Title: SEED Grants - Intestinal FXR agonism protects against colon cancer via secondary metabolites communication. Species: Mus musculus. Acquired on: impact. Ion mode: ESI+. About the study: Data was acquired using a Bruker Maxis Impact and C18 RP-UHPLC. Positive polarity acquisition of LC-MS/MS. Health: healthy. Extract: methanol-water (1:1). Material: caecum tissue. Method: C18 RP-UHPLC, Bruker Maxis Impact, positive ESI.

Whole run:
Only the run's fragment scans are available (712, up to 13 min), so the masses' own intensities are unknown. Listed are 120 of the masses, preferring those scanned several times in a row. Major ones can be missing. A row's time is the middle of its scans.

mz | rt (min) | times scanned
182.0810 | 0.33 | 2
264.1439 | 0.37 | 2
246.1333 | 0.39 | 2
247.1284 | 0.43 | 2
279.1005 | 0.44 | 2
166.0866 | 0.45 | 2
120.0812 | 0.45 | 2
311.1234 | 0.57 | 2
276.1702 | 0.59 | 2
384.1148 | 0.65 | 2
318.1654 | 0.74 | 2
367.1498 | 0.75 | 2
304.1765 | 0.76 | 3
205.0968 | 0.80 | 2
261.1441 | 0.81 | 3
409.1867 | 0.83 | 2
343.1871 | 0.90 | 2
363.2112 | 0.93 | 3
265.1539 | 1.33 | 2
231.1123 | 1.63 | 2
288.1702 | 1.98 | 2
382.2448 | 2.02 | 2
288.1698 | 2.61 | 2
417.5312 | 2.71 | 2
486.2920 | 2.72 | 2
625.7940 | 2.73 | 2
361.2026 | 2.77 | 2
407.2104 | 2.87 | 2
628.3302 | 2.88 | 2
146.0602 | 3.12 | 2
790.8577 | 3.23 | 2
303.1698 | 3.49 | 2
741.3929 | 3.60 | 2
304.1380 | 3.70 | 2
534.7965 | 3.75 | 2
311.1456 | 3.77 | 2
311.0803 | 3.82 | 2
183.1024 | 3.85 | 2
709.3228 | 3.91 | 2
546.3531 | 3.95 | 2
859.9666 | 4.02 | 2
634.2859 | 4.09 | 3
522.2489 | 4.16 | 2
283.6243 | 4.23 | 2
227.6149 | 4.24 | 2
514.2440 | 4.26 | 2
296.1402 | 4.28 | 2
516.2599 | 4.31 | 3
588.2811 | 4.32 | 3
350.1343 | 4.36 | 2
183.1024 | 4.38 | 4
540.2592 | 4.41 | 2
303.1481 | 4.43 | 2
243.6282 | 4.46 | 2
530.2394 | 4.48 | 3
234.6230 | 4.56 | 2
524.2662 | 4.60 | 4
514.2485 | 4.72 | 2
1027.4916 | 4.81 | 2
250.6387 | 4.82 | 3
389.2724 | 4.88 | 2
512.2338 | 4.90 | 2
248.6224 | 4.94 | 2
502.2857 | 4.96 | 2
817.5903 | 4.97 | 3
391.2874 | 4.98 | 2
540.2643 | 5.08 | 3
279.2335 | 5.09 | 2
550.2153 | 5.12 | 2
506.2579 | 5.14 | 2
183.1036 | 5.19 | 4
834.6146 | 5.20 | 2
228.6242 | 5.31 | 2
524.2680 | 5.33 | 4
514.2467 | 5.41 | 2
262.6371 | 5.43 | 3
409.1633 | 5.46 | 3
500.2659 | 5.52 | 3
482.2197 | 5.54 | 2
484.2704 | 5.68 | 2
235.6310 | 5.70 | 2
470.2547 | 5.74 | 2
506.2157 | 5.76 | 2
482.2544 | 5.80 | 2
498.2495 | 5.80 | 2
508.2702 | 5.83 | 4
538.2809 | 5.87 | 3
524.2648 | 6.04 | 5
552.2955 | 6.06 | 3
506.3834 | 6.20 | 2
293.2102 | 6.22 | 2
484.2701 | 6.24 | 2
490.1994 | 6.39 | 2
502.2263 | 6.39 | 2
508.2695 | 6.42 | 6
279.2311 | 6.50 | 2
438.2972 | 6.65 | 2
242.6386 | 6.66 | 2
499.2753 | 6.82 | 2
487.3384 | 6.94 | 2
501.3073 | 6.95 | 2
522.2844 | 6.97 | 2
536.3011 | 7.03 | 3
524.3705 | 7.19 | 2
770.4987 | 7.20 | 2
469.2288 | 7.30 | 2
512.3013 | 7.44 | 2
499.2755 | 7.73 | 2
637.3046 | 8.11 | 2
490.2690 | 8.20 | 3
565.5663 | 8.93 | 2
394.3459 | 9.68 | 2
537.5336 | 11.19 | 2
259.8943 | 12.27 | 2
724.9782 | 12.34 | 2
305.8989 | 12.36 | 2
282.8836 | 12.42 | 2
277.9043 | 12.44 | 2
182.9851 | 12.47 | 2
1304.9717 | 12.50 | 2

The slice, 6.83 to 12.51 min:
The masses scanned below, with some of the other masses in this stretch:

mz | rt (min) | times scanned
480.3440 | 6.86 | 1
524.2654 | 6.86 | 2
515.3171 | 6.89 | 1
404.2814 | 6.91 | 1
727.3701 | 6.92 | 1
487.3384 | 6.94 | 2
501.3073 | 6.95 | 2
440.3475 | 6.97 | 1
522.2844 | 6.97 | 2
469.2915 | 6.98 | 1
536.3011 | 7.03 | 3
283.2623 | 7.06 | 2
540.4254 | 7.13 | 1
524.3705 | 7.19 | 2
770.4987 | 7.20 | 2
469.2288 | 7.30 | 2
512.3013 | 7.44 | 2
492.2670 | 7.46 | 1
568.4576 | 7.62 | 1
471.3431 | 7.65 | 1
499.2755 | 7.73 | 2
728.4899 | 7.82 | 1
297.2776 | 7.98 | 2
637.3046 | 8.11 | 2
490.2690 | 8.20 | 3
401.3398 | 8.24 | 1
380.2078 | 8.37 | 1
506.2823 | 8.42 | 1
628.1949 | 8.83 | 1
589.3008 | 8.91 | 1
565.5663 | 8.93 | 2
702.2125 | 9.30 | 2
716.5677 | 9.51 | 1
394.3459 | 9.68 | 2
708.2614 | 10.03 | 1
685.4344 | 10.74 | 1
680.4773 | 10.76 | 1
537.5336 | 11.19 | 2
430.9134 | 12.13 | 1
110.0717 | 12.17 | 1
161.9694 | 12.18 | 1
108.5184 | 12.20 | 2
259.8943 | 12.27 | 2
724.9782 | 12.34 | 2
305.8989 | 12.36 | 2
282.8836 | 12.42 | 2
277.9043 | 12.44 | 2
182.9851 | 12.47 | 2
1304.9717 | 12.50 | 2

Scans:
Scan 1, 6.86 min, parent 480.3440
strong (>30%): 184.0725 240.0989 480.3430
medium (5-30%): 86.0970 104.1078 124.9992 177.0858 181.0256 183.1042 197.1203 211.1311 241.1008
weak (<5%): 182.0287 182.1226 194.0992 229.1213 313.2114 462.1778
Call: Composition C24H51NO6P+; not identified further. Class: Glycerophospholipids.
Peak formulas, by exact mass:
- 480.3430 C24H51NO6P+ precursor
- 240.0989 C8H19NO5P+
- 229.1213 C8H22O5P+
- 197.1203 C14H15N+•
- 181.0256 C5H10O5P+
- 124.9992 C2H6O4P+
- 104.1078 C5H14NO+
- 86.0970 C5H12N+

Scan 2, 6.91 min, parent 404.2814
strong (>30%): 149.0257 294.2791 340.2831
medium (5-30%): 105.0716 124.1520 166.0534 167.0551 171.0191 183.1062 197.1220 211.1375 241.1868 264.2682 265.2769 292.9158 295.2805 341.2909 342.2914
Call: Composition C21H42NO4S+; not identified further.

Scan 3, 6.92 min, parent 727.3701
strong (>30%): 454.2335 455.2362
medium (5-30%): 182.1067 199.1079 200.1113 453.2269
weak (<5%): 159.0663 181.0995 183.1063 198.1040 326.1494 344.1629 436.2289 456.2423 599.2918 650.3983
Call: Formula C40H48F2N8OS ([M+H]+), rings plus double bonds: 20. No structure assigned.

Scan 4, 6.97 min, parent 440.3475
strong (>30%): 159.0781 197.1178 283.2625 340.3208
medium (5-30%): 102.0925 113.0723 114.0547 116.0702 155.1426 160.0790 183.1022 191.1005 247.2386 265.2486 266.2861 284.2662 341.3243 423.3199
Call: Ion formula probably C24H46N3O4+.
Peak formulas, by exact mass:
- 340.3208 C21H42NO2+
- 247.2386 C13H31N2O2+
- 197.1178 C11H17O3+
- 155.1426 C10H19O+
- 116.0702 C5H10NO2+
- 114.0547 C5H8NO2+
- 102.0925 C5H12NO+

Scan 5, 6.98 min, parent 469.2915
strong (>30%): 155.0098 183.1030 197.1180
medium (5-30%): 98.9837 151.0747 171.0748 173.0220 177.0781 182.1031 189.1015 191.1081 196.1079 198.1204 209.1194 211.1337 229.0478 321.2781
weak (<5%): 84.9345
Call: Ion C22H46O8P+, likely [M+H]+ of C22H45O8P; structure open. This scan alone may not settle the call.
Peak formulas, by exact mass:
- 321.2781 C21H37O2+
- 229.0478 C6H14O7P+
- 211.1337 C12H19O3+
- 197.1180 C11H17O3+
- 173.0220 C3H10O6P+
- 155.0098 C3H8O5P+
- 151.0747 C9H11O2+
- 98.9837 H4O4P+

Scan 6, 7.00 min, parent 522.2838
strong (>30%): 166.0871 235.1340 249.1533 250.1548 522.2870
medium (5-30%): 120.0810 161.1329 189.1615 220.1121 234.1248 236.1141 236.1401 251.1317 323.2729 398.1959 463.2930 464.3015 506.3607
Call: Fragments with one fitting formula: 166.0871 C9H12NO2+, 161.1329 C12H17+, 120.0810 C8H10N+. Commonly read as 120.0810 (phenylalanine immonium), though other structures fit. No confident formula. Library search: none.

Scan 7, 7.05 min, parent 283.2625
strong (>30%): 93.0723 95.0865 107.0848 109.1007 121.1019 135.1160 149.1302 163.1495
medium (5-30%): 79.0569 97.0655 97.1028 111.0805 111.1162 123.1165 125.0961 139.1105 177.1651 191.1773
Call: Composition C18H35O2+; not identified further. This ion alone may not settle the call.
Peak formulas, by exact mass:
- 125.0961 C8H13O+
- 123.1165 C9H15+
- 121.1019 C9H13+
- 111.1162 C8H15+
- 111.0805 C7H11O+
- 109.1007 C8H13+
- 107.0848 C8H11+
- 97.0655 C6H9O+
- 95.0865 C7H11+

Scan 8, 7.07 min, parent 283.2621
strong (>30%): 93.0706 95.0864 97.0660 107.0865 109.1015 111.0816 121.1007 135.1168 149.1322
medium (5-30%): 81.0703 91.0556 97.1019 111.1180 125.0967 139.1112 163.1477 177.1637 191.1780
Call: Ion C18H35O2+, likely [M+H]+ of C18H34O2; structure open.
Peak formulas, by exact mass:
- 149.1322 C11H17+
- 139.1112 C9H15O+
- 135.1168 C10H15+
- 125.0967 C8H13O+
- 121.1007 C9H13+
- 111.1180 C8H15+
- 109.1015 C8H13+
- 107.0865 C8H11+
- 97.1019 C7H13+
- 95.0864 C7H11+
- 93.0706 C7H9+
- 81.0703 C6H9+

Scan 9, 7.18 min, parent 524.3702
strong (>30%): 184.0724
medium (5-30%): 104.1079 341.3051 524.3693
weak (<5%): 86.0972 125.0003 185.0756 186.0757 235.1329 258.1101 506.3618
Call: lysophosphatidylcholine; LPC 18:0; C26H54NO7P; [M+H]+.
Peak formulas, by exact mass:
- 524.3693 C26H55NO7P+ precursor
- 506.3618 C26H53NO6P+ (H2O lost)
- 341.3051 C21H41O3+
- 104.1079 C5H14NO+

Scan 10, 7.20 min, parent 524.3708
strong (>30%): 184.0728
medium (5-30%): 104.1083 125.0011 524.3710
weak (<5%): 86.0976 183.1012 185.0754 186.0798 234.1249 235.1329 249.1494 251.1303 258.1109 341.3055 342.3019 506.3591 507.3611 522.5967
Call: LPC 18:0, C26H54NO7P, [M+H]+; lysophosphatidylcholine by its class-specific fragments.
Peak formulas, by exact mass:
- 524.3710 C26H55NO7P+ precursor
- 506.3591 C26H53NO6P+ (H2O lost)
- 341.3055 C21H41O3+
- 184.0728 C5H15NO4P+

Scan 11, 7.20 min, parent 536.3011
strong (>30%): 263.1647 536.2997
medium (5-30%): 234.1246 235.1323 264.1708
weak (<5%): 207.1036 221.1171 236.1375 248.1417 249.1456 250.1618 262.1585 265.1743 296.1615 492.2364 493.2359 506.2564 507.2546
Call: Tentative formulas, best first: C27H47NNaO6S+, score 0.18. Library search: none.

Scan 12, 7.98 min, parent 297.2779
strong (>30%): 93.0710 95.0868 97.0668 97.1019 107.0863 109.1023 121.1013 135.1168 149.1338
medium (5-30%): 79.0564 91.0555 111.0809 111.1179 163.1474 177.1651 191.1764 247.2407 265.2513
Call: Tentatively the lipid FA 18:1 methyl ester (C19H36O2, [M+H]+). This scan alone may not settle the call.
Peak formulas, by exact mass:
- 163.1474 C12H19+
- 135.1168 C10H15+
- 121.1013 C9H13+
- 111.1179 C8H15+
- 111.0809 C7H11O+
- 107.0863 C8H11+
- 97.1019 C7H13+
- 93.0710 C7H9+

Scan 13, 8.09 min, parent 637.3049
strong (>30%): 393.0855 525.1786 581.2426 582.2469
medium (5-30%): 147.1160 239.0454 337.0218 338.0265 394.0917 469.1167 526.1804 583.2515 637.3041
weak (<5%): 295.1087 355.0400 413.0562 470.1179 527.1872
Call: Ion formula probably C33H51O8P2+.
Structure candidates for C33H50O8P2 [M+H]+, most likely first:
- CC(C)(C)c1ccc(OP2(=O)OCC3(CO2)COP(=O)(Oc2ccc(C(C)(C)C)cc2C(C)(C)C)OC3)c(C(C)(C)C)c1 (0.47)
- not listed (0.53)
Peak formulas, by exact mass:
- 637.3041 C33H51O8P2+ precursor
- 581.2426 C29H43O8P2+ (C4H8 lost)
- 525.1786 C25H35O8P2+
- 469.1167 C21H27O8P2+
- 393.0855 C15H23O8P2+
- 239.0454 C4H17O7P2+

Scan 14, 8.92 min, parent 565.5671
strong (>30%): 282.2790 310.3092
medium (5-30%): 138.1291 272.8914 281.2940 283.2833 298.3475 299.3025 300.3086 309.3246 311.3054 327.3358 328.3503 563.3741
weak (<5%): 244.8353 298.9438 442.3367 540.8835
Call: Composition C36H73N2O2+; not identified further. This scan alone may not settle the call.

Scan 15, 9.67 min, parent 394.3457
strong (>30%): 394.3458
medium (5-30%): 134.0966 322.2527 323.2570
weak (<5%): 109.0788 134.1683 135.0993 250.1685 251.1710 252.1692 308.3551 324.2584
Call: Likely DODPA, CC(C)(C)CC(C)(C)c1ccc(Nc2ccc(C(C)(C)CC(C)(C)C)cc2)cc1 or a close isomer (C28H43N, [M+H]+). This scan alone may not settle the call.
Structure candidates for C28H43N [M+H]+, most likely first:
- DODPA, CC(C)(C)CC(C)(C)c1ccc(Nc2ccc(C(C)(C)CC(C)(C)C)cc2)cc1 (0.43)
- CCCCCC(C)(C)c1ccc(Nc2ccc(C(C)(C)CCCCC)cc2)cc1 (0.09)
- CCCC(C)C(C)(C)c1ccc(Nc2ccc(C(C)(C)C(C)CCC)cc2)cc1 (0.03)
- not listed (0.45)
Peak formulas, by exact mass:
- 394.3458 C28H44N+ precursor
- 322.2527 C23H32N+ (C5H12 lost)
- 134.0966 C9H12N+

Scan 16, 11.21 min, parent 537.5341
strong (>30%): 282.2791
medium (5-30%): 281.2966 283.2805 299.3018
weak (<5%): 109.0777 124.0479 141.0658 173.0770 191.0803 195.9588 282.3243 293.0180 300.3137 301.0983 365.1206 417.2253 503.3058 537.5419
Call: Ion C34H69N2O2+, likely [M+H]+ of C34H68N2O2; structure open. This scan alone may not settle the call.
Structure candidates for C34H68N2O2 [M+H]+, most likely first:
- N-[2-(hexadecanoylamino)ethyl]hexadecanamide, CCCCCCCCCCCCCCCC(=O)NCCNC(=O)CCCCCCCCCCCCCCC (0.45)
- not listed (0.55)
Peak formulas, by exact mass:
- 537.5419 C34H69N2O2+ precursor
- 282.2791 C18H36NO+
- 281.2966 C18H37N2+

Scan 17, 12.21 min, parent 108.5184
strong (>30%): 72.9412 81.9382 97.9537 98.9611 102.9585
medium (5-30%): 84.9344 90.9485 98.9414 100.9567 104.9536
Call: Likely inorganic or metal-containing ion. This scan alone may not settle the call.

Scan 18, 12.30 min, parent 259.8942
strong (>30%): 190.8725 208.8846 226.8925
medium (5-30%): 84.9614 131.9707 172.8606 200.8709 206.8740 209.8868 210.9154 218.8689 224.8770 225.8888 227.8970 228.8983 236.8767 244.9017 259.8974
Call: Likely inorganic or metal-containing ion.

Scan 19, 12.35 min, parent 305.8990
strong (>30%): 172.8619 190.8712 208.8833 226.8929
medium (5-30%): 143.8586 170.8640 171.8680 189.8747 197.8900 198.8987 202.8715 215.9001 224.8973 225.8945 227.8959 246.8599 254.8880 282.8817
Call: Likely inorganic or metal-containing ion.

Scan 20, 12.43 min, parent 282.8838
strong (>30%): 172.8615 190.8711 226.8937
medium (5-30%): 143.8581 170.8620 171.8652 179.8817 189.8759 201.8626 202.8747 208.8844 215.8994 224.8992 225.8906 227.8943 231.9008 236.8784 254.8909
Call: Likely inorganic or metal-containing ion.

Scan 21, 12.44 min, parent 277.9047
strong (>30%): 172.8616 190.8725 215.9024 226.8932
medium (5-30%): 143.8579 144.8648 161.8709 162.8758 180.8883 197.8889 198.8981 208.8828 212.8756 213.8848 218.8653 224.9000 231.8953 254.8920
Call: Likely inorganic or metal-containing ion.

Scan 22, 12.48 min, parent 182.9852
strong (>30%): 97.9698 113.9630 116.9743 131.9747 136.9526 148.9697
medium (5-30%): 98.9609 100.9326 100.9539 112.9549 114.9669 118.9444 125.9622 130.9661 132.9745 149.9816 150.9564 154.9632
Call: Likely inorganic or metal-containing ion.

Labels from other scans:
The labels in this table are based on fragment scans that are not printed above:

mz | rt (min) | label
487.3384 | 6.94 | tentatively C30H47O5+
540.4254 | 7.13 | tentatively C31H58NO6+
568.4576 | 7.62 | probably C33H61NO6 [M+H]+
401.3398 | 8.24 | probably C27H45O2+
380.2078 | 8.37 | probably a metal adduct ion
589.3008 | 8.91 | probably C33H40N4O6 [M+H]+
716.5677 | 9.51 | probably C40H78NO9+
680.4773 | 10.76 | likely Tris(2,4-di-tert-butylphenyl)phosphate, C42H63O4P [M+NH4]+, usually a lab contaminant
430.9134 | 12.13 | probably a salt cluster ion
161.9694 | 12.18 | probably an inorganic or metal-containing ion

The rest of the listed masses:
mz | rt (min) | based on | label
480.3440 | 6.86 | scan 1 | C24H51NO6P+
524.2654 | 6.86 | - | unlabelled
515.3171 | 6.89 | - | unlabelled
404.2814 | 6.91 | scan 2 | probably C21H42NO4S+
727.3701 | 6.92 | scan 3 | probably C40H48F2N8OS [M+H]+
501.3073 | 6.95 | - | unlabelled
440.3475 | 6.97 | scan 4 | tentatively C24H46N3O4+
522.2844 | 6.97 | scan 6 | unlabelled
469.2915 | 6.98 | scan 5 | probably C22H45O8P [M+H]+
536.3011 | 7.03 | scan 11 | unlabelled
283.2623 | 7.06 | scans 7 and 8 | probably C18H34O2 [M+H]+
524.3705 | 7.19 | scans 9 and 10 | LPC 18:0, C26H54NO7P [M+H]+
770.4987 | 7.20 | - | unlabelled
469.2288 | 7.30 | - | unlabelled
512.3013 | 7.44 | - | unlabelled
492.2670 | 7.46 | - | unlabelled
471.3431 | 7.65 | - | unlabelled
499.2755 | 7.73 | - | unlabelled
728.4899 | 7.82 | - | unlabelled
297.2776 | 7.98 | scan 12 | tentatively FA 18:1 methyl ester, C19H36O2 [M+H]+
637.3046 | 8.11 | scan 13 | tentatively C33H51O8P2+
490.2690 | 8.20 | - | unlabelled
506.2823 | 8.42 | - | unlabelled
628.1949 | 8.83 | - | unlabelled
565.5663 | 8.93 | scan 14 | probably C36H73N2O2+
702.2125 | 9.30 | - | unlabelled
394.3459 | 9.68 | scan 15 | likely DODPA or an isomer, C28H43N [M+H]+, usually a lab contaminant
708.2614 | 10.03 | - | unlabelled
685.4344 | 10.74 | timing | probably [M+Na]+ of the molecule that gives 680.4773 (likely Tris(2,4-di-tert-butylphenyl)phosphate), usually a lab contaminant
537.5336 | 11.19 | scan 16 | probably C34H68N2O2 [M+H]+
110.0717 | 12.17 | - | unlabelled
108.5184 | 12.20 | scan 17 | probably an inorganic or metal-containing ion
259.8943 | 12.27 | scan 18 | probably an inorganic or metal-containing ion
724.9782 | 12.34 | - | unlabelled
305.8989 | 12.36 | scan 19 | probably an inorganic or metal-containing ion
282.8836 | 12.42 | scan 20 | probably an inorganic or metal-containing ion
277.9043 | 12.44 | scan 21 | probably an inorganic or metal-containing ion
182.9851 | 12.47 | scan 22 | probably an inorganic or metal-containing ion
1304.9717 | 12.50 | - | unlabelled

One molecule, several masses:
- At 10.76 min, 2 masses probably come from one molecule, likely Tris(2,4-di-tert-butylphenyl)phosphate (C42H63O4P), usually a lab contaminant: 680.4773 [M+NH4]+ and 685.4344 [M+Na]+.